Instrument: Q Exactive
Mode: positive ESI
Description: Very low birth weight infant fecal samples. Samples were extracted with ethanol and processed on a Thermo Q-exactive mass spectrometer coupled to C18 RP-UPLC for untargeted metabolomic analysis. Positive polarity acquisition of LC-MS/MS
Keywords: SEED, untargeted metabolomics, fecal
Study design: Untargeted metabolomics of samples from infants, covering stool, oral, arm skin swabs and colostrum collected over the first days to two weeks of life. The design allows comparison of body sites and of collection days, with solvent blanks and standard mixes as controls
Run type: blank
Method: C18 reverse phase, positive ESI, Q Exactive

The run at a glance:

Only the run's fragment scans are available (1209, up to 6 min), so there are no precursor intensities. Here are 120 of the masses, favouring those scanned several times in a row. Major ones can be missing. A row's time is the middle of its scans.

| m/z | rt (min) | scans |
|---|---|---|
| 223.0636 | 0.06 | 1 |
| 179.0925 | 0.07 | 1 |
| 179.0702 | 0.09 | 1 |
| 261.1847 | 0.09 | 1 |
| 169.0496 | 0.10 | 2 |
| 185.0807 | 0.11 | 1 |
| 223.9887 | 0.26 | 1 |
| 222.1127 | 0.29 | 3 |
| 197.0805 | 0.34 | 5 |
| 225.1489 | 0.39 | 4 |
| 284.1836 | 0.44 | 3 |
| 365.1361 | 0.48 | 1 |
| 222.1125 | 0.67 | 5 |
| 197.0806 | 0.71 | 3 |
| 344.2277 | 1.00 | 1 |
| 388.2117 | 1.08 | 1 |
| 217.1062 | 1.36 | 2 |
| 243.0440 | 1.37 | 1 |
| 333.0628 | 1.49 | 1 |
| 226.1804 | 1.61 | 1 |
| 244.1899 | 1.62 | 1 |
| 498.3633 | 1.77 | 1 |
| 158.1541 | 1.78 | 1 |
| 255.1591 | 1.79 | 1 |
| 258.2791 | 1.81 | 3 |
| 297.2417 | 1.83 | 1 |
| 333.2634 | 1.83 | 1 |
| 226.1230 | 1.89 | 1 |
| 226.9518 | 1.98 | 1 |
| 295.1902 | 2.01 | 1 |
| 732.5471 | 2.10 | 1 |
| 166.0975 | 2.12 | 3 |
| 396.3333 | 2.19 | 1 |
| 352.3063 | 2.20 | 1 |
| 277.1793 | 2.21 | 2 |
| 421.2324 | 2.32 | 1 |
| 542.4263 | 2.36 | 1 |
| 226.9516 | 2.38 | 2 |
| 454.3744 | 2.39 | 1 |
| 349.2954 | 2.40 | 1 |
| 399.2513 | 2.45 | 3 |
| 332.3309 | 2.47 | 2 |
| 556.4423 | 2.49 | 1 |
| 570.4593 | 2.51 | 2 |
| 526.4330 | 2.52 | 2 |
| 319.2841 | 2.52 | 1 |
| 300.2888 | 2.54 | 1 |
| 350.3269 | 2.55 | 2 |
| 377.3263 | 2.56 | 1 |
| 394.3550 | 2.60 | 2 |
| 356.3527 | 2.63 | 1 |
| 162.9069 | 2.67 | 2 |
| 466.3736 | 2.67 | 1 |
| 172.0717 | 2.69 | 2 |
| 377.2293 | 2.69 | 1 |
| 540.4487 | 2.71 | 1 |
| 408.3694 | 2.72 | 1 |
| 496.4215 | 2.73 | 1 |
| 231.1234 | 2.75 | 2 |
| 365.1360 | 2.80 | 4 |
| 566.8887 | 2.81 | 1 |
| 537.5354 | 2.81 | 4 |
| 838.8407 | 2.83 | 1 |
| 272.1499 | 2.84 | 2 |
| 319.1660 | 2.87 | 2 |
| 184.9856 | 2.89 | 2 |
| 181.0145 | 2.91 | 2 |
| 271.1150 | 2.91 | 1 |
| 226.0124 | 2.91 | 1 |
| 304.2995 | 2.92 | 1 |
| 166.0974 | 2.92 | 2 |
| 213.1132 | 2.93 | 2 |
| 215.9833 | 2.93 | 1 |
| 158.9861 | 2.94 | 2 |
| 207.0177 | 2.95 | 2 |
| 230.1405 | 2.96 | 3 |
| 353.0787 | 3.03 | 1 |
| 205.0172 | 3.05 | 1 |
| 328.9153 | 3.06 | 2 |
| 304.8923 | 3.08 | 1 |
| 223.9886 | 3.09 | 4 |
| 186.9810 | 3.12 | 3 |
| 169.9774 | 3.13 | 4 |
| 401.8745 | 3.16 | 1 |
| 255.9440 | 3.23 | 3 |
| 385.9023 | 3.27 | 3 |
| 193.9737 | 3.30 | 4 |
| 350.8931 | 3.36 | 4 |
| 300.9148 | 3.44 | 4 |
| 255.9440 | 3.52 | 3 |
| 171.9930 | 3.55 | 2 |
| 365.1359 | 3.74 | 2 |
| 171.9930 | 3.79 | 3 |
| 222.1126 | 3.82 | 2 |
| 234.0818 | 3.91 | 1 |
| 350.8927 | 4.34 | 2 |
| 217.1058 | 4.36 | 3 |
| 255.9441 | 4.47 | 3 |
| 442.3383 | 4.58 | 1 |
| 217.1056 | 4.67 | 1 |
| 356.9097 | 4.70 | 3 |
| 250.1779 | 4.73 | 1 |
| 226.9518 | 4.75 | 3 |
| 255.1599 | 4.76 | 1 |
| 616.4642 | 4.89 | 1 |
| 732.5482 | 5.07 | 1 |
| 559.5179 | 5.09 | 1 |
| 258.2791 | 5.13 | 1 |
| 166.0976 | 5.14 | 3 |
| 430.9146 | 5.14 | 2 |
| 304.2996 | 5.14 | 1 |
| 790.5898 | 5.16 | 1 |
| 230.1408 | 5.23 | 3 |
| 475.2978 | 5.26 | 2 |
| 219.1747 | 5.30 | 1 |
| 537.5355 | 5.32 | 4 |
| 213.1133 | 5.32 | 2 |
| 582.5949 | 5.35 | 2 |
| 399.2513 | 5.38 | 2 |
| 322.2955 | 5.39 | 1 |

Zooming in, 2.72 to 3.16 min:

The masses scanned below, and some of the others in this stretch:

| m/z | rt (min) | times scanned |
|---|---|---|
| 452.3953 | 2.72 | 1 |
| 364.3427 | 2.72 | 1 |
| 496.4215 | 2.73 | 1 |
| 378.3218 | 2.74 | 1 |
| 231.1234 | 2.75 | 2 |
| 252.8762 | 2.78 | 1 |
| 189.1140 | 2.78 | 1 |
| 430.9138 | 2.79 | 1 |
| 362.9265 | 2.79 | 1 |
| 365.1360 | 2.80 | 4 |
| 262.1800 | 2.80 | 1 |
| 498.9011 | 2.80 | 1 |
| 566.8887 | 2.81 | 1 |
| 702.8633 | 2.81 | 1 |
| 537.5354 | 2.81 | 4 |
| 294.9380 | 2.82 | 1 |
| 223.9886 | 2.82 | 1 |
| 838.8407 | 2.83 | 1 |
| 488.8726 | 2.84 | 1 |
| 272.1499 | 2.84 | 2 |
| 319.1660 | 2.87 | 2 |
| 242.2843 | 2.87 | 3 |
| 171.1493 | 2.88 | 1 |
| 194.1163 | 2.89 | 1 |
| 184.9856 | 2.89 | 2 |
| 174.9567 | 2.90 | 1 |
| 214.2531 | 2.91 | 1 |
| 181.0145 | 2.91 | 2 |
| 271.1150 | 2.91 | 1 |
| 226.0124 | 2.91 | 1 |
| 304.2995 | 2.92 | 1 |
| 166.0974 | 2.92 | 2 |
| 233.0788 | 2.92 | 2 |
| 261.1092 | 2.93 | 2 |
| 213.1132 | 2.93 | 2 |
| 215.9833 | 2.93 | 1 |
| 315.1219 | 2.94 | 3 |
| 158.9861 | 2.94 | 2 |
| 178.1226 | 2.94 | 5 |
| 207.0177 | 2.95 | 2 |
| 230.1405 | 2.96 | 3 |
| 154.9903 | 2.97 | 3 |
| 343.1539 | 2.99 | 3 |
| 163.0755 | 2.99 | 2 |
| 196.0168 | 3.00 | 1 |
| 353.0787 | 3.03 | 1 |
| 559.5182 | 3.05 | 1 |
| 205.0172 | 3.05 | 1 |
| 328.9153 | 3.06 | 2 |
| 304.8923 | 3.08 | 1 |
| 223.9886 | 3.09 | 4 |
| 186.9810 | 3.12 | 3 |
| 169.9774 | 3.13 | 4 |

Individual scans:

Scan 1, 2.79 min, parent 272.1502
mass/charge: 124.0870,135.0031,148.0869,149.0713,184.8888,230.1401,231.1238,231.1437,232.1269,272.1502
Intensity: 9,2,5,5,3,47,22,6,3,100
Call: The ion is C14H18N5O+. Another ion of the same compound would help confirm this.
Peak formulas, by exact mass: 124.0870 = C6H10N3+; 148.0869 = C8H10N3+; 149.0713 = C8H9N2O+; 230.1401 = C12H16N5+; 231.1238 = C12H15N4O+; 272.1502 = precursor

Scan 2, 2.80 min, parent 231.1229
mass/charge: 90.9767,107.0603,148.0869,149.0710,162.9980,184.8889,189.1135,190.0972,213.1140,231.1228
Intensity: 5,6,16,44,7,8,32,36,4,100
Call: The ion is C12H15N4O+.
Peak formulas, by exact mass: 107.0603 = C6H7N2+; 148.0869 = C8H10N3+; 149.0710 = C8H9N2O+; 189.1135 = C10H13N4+; 190.0972 = C10H12N3O+; 213.1140 = C12H13N4+; 231.1228 = precursor

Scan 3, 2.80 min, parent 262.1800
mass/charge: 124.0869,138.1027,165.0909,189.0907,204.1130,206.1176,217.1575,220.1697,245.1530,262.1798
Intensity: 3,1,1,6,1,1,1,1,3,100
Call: The ion is C16H24NO2+.
Peak formulas, by exact mass: 165.0909 = C10H13O2+; 189.0907 = C12H13O2+; 206.1176 = C12H16NO2+; 217.1575 = C15H21O+; 220.1697 = C14H22NO+; 245.1530 = C16H21O2+; 262.1798 = precursor

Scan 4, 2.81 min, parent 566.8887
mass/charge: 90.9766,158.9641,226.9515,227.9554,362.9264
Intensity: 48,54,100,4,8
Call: Likely salt cluster ion.

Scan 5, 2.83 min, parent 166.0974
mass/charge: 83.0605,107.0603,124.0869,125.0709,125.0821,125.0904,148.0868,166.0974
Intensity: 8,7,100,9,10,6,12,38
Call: The ion is C8H12N3O+.
Peak formulas, by exact mass: 83.0605 = C4H7N2+; 107.0603 = C6H7N2+; 124.0869 = C6H10N3+; 125.0709 = C6H9N2O+; 148.0868 = C8H10N3+; 166.0974 = precursor

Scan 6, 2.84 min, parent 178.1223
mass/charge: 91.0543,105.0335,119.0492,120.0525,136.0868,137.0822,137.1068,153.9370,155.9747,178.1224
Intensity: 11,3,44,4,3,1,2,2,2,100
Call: The ion is C11H16NO+.
Peak formulas, by exact mass: 91.0543 = C7H7+; 105.0335 = C7H5O+; 119.0492 = C8H7O+; 178.1224 = precursor

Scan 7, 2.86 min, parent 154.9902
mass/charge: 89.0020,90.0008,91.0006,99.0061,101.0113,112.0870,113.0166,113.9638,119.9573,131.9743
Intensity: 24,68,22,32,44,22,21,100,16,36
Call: Probably not a sample metabolite as such: iron adduct ion, FeC4H7N2O+. This scan alone may not settle the call.

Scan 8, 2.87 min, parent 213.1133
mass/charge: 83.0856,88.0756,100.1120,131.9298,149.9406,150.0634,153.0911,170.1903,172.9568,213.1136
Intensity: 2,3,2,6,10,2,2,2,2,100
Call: Likely inorganic or metal-containing ion. This scan alone may not settle the call.

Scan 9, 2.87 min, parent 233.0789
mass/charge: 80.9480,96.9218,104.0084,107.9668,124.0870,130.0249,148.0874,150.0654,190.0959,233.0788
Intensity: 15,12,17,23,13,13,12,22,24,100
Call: Ion formula probably C11H14NaO4+. This scan alone may not settle the call.

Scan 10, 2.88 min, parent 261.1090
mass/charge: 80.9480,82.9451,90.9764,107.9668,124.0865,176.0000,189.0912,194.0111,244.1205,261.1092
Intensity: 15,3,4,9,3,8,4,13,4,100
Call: The ion is C13H18NaO4+. Another ion of the same compound would help confirm this.

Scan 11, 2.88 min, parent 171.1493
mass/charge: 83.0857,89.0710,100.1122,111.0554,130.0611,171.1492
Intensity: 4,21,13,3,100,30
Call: C9H19N2O+; most likely C9H18N2O as [M+H]+. No structure assigned. Much of the strong signal is not assigned to this ion.

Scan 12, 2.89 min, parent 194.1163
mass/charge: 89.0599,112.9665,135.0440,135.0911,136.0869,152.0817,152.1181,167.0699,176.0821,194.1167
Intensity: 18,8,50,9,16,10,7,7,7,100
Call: The ion is C11H16NO2+. This scan alone may not settle the call.
Possible structures for C11H16NO2 [M]+ (probability): (4-carboxyphenyl)methyl-trimethylazanium, C[N+](C)(C)Cc1ccc(C(=O)O)cc1: 12%; something else: 88%
Peak formulas, by exact mass: 135.0440 = C8H7O2+; 176.0821 = C11H12O2+•; 194.1167 = precursor

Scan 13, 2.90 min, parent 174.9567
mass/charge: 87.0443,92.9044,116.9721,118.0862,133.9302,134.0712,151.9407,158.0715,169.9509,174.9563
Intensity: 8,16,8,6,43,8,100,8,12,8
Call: Likely inorganic or metal-containing ion.

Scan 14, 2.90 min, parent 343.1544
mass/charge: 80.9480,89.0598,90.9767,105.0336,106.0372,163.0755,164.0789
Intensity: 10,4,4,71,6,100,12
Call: Tentatively Di(propylene glycol) dibenzoate, CC(COCC(C)OC(=O)c1ccccc1)OC(=O)c1ccccc1 (C20H22O5, [M+H]+).
Possible structures for C20H22O5 [M+H]+ (probability): Di(propylene glycol) dibenzoate, CC(COCC(C)OC(=O)c1ccccc1)OC(=O)c1ccccc1: 60%; 2-(2-benzoyloxypropoxy)propyl benzoate, CC(COC(=O)c1ccccc1)OCC(C)OC(=O)c1ccccc1: 11%; 3-(3-benzoyloxypropoxy)propyl benzoate, O=C(OCCCOCCCOC(=O)c1ccccc1)c1ccccc1: 10%; 2-(1-benzoyloxypropan-2-yloxy)propyl benzoate, CC(COC(=O)c1ccccc1)OC(C)COC(=O)c1ccccc1: 9%; something else: 10%
Peak formulas, by exact mass: 105.0336 = C7H5O+; 163.0755 = C10H11O2+

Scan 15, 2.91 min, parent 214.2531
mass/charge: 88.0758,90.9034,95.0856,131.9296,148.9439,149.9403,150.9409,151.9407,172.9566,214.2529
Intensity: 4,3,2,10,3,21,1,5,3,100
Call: Ion formula probably C14H32N+.

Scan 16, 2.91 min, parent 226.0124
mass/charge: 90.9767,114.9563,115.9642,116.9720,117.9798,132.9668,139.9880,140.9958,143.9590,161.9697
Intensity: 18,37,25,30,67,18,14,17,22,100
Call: Likely inorganic or metal-containing ion.

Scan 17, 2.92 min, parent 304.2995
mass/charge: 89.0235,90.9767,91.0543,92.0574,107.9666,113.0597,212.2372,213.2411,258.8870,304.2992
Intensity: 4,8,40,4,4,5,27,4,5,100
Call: [M]+ of C21H38N: Benzododecinium, CCCCCCCCCCCC[N+](C)(C)Cc1ccccc1, or an isomer much like it. This scan alone may not settle the call.
Peak formulas, by exact mass: 91.0543 = C7H7+; 212.2372 = C14H30N+; 304.2992 = precursor

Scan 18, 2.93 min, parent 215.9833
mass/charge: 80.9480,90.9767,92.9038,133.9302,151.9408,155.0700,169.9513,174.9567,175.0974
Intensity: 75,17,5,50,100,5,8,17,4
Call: Likely inorganic or metal-containing ion.

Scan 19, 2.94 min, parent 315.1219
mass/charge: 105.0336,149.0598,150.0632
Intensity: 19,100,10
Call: Likely Diethylene glycol dibenzoate, O=C(OCCOCCOC(=O)c1ccccc1)c1ccccc1 (C18H18O5, [M+H]+).
Possible structures for C18H18O5 [M+H]+ (probability): Diethylene glycol dibenzoate, O=C(OCCOCCOC(=O)c1ccccc1)c1ccccc1: 84%; something else: 16%
Peak formulas, by exact mass: 105.0336 = C7H5O+ benzoyl; 149.0598 = C9H9O2+

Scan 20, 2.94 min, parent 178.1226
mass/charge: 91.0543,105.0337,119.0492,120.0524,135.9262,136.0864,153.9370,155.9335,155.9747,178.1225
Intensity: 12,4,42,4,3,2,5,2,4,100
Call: Ion formula probably C11H16NO+.
Possible structures for C11H16NO [M]+ (probability): trimethyl(phenacyl)azanium, C[N+](C)(C)CC(=O)c1ccccc1: 29%; something else: 71%
Peak formulas, by exact mass: 91.0543 = C7H7+; 105.0337 = C7H5O+; 119.0492 = C8H7O+; 178.1225 = precursor

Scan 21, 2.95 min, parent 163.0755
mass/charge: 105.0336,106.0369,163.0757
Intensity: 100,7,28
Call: The ion is C10H11O2+. May be an in-source fragment.
Peak formulas, by exact mass: 105.0336 = C7H5O+; 163.0757 = precursor

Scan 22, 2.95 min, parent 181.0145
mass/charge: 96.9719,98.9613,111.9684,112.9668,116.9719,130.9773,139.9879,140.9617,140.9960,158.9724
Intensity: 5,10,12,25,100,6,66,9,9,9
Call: Likely inorganic or metal-containing ion.

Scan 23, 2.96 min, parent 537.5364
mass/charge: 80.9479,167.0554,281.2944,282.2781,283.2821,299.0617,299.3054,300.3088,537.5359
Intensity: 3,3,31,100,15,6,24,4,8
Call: Tentatively N-[2-(hexadecanoylamino)ethyl]hexadecanamide, CCCCCCCCCCCCCCCC(=O)NCCNC(=O)CCCCCCCCCCCCCCC or a related isomer (C34H68N2O2, [M+H]+).
Possible structures for C34H68N2O2 [M+H]+ (probability): N-[2-(hexadecanoylamino)ethyl]hexadecanamide, CCCCCCCCCCCCCCCC(=O)NCCNC(=O)CCCCCCCCCCCCCCC: 40%; something else: 60%
Peak formulas, by exact mass: 281.2944 = C18H37N2+; 282.2781 = C18H36NO+; 299.3054 = C18H39N2O+; 537.5359 = precursor

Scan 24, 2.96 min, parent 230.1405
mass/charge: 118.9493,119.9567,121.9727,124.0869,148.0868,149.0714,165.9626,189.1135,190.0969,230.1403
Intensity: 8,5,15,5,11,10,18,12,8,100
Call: Ion formula probably C12H16N5+. This scan alone may not settle the call.

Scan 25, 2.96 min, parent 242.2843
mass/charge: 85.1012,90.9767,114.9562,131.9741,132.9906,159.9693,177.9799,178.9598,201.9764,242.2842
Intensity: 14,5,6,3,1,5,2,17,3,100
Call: The ion is C16H36N+.

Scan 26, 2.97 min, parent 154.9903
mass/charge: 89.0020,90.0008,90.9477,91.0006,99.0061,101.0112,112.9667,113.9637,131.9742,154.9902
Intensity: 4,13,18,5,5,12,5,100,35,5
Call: Likely inorganic or metal-containing ion.

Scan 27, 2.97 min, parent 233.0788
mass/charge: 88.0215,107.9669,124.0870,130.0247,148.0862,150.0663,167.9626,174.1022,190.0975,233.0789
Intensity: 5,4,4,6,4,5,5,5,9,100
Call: The ion is C11H14NaO4+. This scan alone may not settle the call.

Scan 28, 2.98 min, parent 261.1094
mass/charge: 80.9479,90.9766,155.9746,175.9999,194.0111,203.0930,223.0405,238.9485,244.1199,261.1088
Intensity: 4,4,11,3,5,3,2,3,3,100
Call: The ion is C13H18NaO4+. Another ion of the same compound would help confirm this.

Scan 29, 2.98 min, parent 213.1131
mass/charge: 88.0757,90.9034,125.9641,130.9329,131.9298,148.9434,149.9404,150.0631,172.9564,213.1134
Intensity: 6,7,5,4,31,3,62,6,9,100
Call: Likely inorganic or metal-containing ion.

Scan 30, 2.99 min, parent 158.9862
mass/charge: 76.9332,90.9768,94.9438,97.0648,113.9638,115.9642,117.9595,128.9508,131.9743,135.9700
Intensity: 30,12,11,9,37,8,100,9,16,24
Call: Likely inorganic or metal-containing ion.

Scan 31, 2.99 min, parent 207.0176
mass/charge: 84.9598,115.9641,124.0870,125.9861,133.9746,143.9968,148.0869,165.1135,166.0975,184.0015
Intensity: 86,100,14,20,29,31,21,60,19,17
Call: Likely inorganic or metal-containing ion. This scan alone may not settle the call.

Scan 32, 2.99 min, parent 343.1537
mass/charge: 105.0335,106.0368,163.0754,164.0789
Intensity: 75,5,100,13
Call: Tentatively Di(propylene glycol) dibenzoate, CC(COCC(C)OC(=O)c1ccccc1)OC(=O)c1ccccc1 (C20H22O5, [M+H]+). Likely class: Benzene and substituted derivatives.
Possible structures for C20H22O5 [M+H]+ (probability): Di(propylene glycol) dibenzoate, CC(COCC(C)OC(=O)c1ccccc1)OC(=O)c1ccccc1: 61%; 2-(2-benzoyloxypropoxy)propyl benzoate, CC(COC(=O)c1ccccc1)OCC(C)OC(=O)c1ccccc1: 11%; 3-(3-benzoyloxypropoxy)propyl benzoate, O=C(OCCCOCCCOC(=O)c1ccccc1)c1ccccc1: 10%; 2-(1-benzoyloxypropan-2-yloxy)propyl benzoate, CC(COC(=O)c1ccccc1)OC(C)COC(=O)c1ccccc1: 9%; something else: 9%
Peak formulas, by exact mass: 105.0335 = C7H5O+; 163.0754 = C10H11O2+

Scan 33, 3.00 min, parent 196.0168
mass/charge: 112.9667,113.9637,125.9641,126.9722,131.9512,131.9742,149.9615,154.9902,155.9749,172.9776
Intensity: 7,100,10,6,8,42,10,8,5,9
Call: Likely inorganic or metal-containing ion.

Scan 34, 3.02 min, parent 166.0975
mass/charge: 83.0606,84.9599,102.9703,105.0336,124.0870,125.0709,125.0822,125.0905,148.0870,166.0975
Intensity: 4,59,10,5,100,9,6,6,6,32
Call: Ion formula probably C8H12N3O+.
Possible structures for C8H11N3O [M+H]+ (probability): N-(4,6-dimethylpyrimidin-2-yl)acetamide, CC(=O)Nc1nc(C)cc(C)n1: 4%; 1-(4,6-dimethyl-1,3,5-triazin-2-yl)propan-2-one, CC(=O)Cc1nc(C)nc(C)n1: 3%; N-(2,6-dimethylpyrimidin-4-yl)acetamide, CC(=O)Nc1cc(C)nc(C)n1 (in silico): 3%; something else: 90%
Peak formulas, by exact mass: 83.0606 = C4H7N2+; 105.0336 = C7H5O+; 124.0870 = C6H10N3+; 125.0709 = C6H9N2O+; 148.0870 = C8H10N3+; 166.0975 = precursor

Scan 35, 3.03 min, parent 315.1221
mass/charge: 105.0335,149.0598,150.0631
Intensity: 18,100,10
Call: Likely Diethylene glycol dibenzoate, O=C(OCCOCCOC(=O)c1ccccc1)c1ccccc1 (C18H18O5, [M+H]+).
Possible structures for C18H18O5 [M+H]+ (probability): Diethylene glycol dibenzoate, O=C(OCCOCCOC(=O)c1ccccc1)c1ccccc1: 84%; something else: 16%
Peak formulas, by exact mass: 105.0335 = C7H5O+ benzoyl; 149.0598 = C9H9O2+

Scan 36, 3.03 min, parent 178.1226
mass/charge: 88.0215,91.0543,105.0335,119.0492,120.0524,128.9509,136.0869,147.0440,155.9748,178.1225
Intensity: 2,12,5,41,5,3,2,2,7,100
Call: The ion is C11H16NO+.
Peak formulas, by exact mass: 91.0543 = C7H7+; 105.0335 = C7H5O+; 119.0492 = C8H7O+; 178.1225 = precursor

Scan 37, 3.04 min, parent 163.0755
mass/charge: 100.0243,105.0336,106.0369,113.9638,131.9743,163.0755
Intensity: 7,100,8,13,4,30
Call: The ion is C10H11O2+. May be an in-source fragment.
Peak formulas, by exact mass: 105.0336 = C7H5O+; 163.0755 = precursor

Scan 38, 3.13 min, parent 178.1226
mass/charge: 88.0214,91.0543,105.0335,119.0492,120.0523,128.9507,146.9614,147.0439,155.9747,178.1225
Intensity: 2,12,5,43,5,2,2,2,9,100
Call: The ion is C11H16NO+.
Peak formulas, by exact mass: 91.0543 = C7H7+; 105.0335 = C7H5O+; 119.0492 = C8H7O+; 178.1225 = precursor

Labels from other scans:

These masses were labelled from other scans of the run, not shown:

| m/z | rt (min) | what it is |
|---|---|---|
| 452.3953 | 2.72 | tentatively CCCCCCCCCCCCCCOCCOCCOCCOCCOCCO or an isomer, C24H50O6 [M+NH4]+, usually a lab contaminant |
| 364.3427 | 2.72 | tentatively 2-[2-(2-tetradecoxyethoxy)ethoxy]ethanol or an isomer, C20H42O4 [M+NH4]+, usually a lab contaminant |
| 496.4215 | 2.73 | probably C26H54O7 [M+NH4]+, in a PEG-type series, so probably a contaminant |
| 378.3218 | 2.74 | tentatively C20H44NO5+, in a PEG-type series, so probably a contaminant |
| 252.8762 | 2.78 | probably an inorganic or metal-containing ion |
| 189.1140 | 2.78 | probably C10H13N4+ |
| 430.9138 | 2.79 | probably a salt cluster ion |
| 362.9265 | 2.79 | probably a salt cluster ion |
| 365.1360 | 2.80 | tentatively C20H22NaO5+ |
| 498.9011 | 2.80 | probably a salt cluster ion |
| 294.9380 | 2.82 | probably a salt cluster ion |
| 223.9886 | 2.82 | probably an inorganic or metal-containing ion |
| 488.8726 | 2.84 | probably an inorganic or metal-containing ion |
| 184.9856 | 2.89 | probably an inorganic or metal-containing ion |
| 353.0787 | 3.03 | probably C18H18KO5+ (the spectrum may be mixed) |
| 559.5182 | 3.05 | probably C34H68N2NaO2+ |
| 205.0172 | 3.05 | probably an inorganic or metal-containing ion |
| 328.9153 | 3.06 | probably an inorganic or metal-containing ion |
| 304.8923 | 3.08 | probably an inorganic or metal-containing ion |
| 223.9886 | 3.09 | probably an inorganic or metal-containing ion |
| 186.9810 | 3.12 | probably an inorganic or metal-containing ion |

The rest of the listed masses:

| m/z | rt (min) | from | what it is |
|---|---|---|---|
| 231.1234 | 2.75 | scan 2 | C12H15N4O+ |
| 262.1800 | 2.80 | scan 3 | C16H24NO2+ |
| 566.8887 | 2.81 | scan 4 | probably a salt cluster ion |
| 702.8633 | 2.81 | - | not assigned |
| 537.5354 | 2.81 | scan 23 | tentatively N-[2-(hexadecanoylamino)ethyl]hexadecanamide or an isomer, C34H68N2O2 [M+H]+, usually a lab contaminant |
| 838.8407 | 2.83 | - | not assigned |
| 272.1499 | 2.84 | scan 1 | probably C14H18N5O+ |
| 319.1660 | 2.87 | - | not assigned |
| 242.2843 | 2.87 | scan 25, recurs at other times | probably C16H36N+ (perhaps background, or a peak's tail) |
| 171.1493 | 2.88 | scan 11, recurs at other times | probably C9H18N2O [M+H]+ (the spectrum may be mixed) (perhaps background, or a peak's tail) |
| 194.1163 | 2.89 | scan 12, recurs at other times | probably C11H16NO2+ (perhaps background, or a peak's tail) |
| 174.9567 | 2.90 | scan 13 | probably an inorganic or metal-containing ion |
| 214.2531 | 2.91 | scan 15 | tentatively C14H32N+ |
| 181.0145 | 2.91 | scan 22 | probably an inorganic or metal-containing ion |
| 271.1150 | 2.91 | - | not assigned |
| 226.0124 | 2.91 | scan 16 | probably an inorganic or metal-containing ion |
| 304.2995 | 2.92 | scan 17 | likely Benzododecinium or an isomer, C21H38N [M]+, usually a lab contaminant |
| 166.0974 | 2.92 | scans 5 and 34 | C8H12N3O+ |
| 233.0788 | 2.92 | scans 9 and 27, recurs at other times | tentatively C11H14NaO4+ (perhaps background, or a peak's tail) |
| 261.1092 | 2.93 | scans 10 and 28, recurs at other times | probably C13H18NaO4+ (perhaps background, or a peak's tail) |
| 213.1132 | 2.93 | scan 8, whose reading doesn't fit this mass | not assigned |
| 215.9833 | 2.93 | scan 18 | probably an inorganic or metal-containing ion |
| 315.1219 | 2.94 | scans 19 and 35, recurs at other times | likely Diethylene glycol dibenzoate, C18H18O5 [M+H]+, usually a lab contaminant (perhaps background, or a peak's tail) |
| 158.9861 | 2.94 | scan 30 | probably an inorganic or metal-containing ion |
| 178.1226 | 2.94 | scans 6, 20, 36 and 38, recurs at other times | C11H16NO+ (perhaps background, or a peak's tail) |
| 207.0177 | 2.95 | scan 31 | probably an inorganic or metal-containing ion |
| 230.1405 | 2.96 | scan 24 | tentatively C12H16N5+ |
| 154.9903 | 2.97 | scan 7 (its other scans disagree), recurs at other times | probably an iron adduct ion (perhaps background, or a peak's tail) |
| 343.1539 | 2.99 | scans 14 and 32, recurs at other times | tentatively Di(propylene glycol) dibenzoate, C20H22O5 [M+H]+, usually a lab contaminant (perhaps background, or a peak's tail) |
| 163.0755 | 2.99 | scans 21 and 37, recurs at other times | C10H11O2+ (perhaps background, or a peak's tail) |
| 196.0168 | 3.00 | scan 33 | probably an inorganic or metal-containing ion |
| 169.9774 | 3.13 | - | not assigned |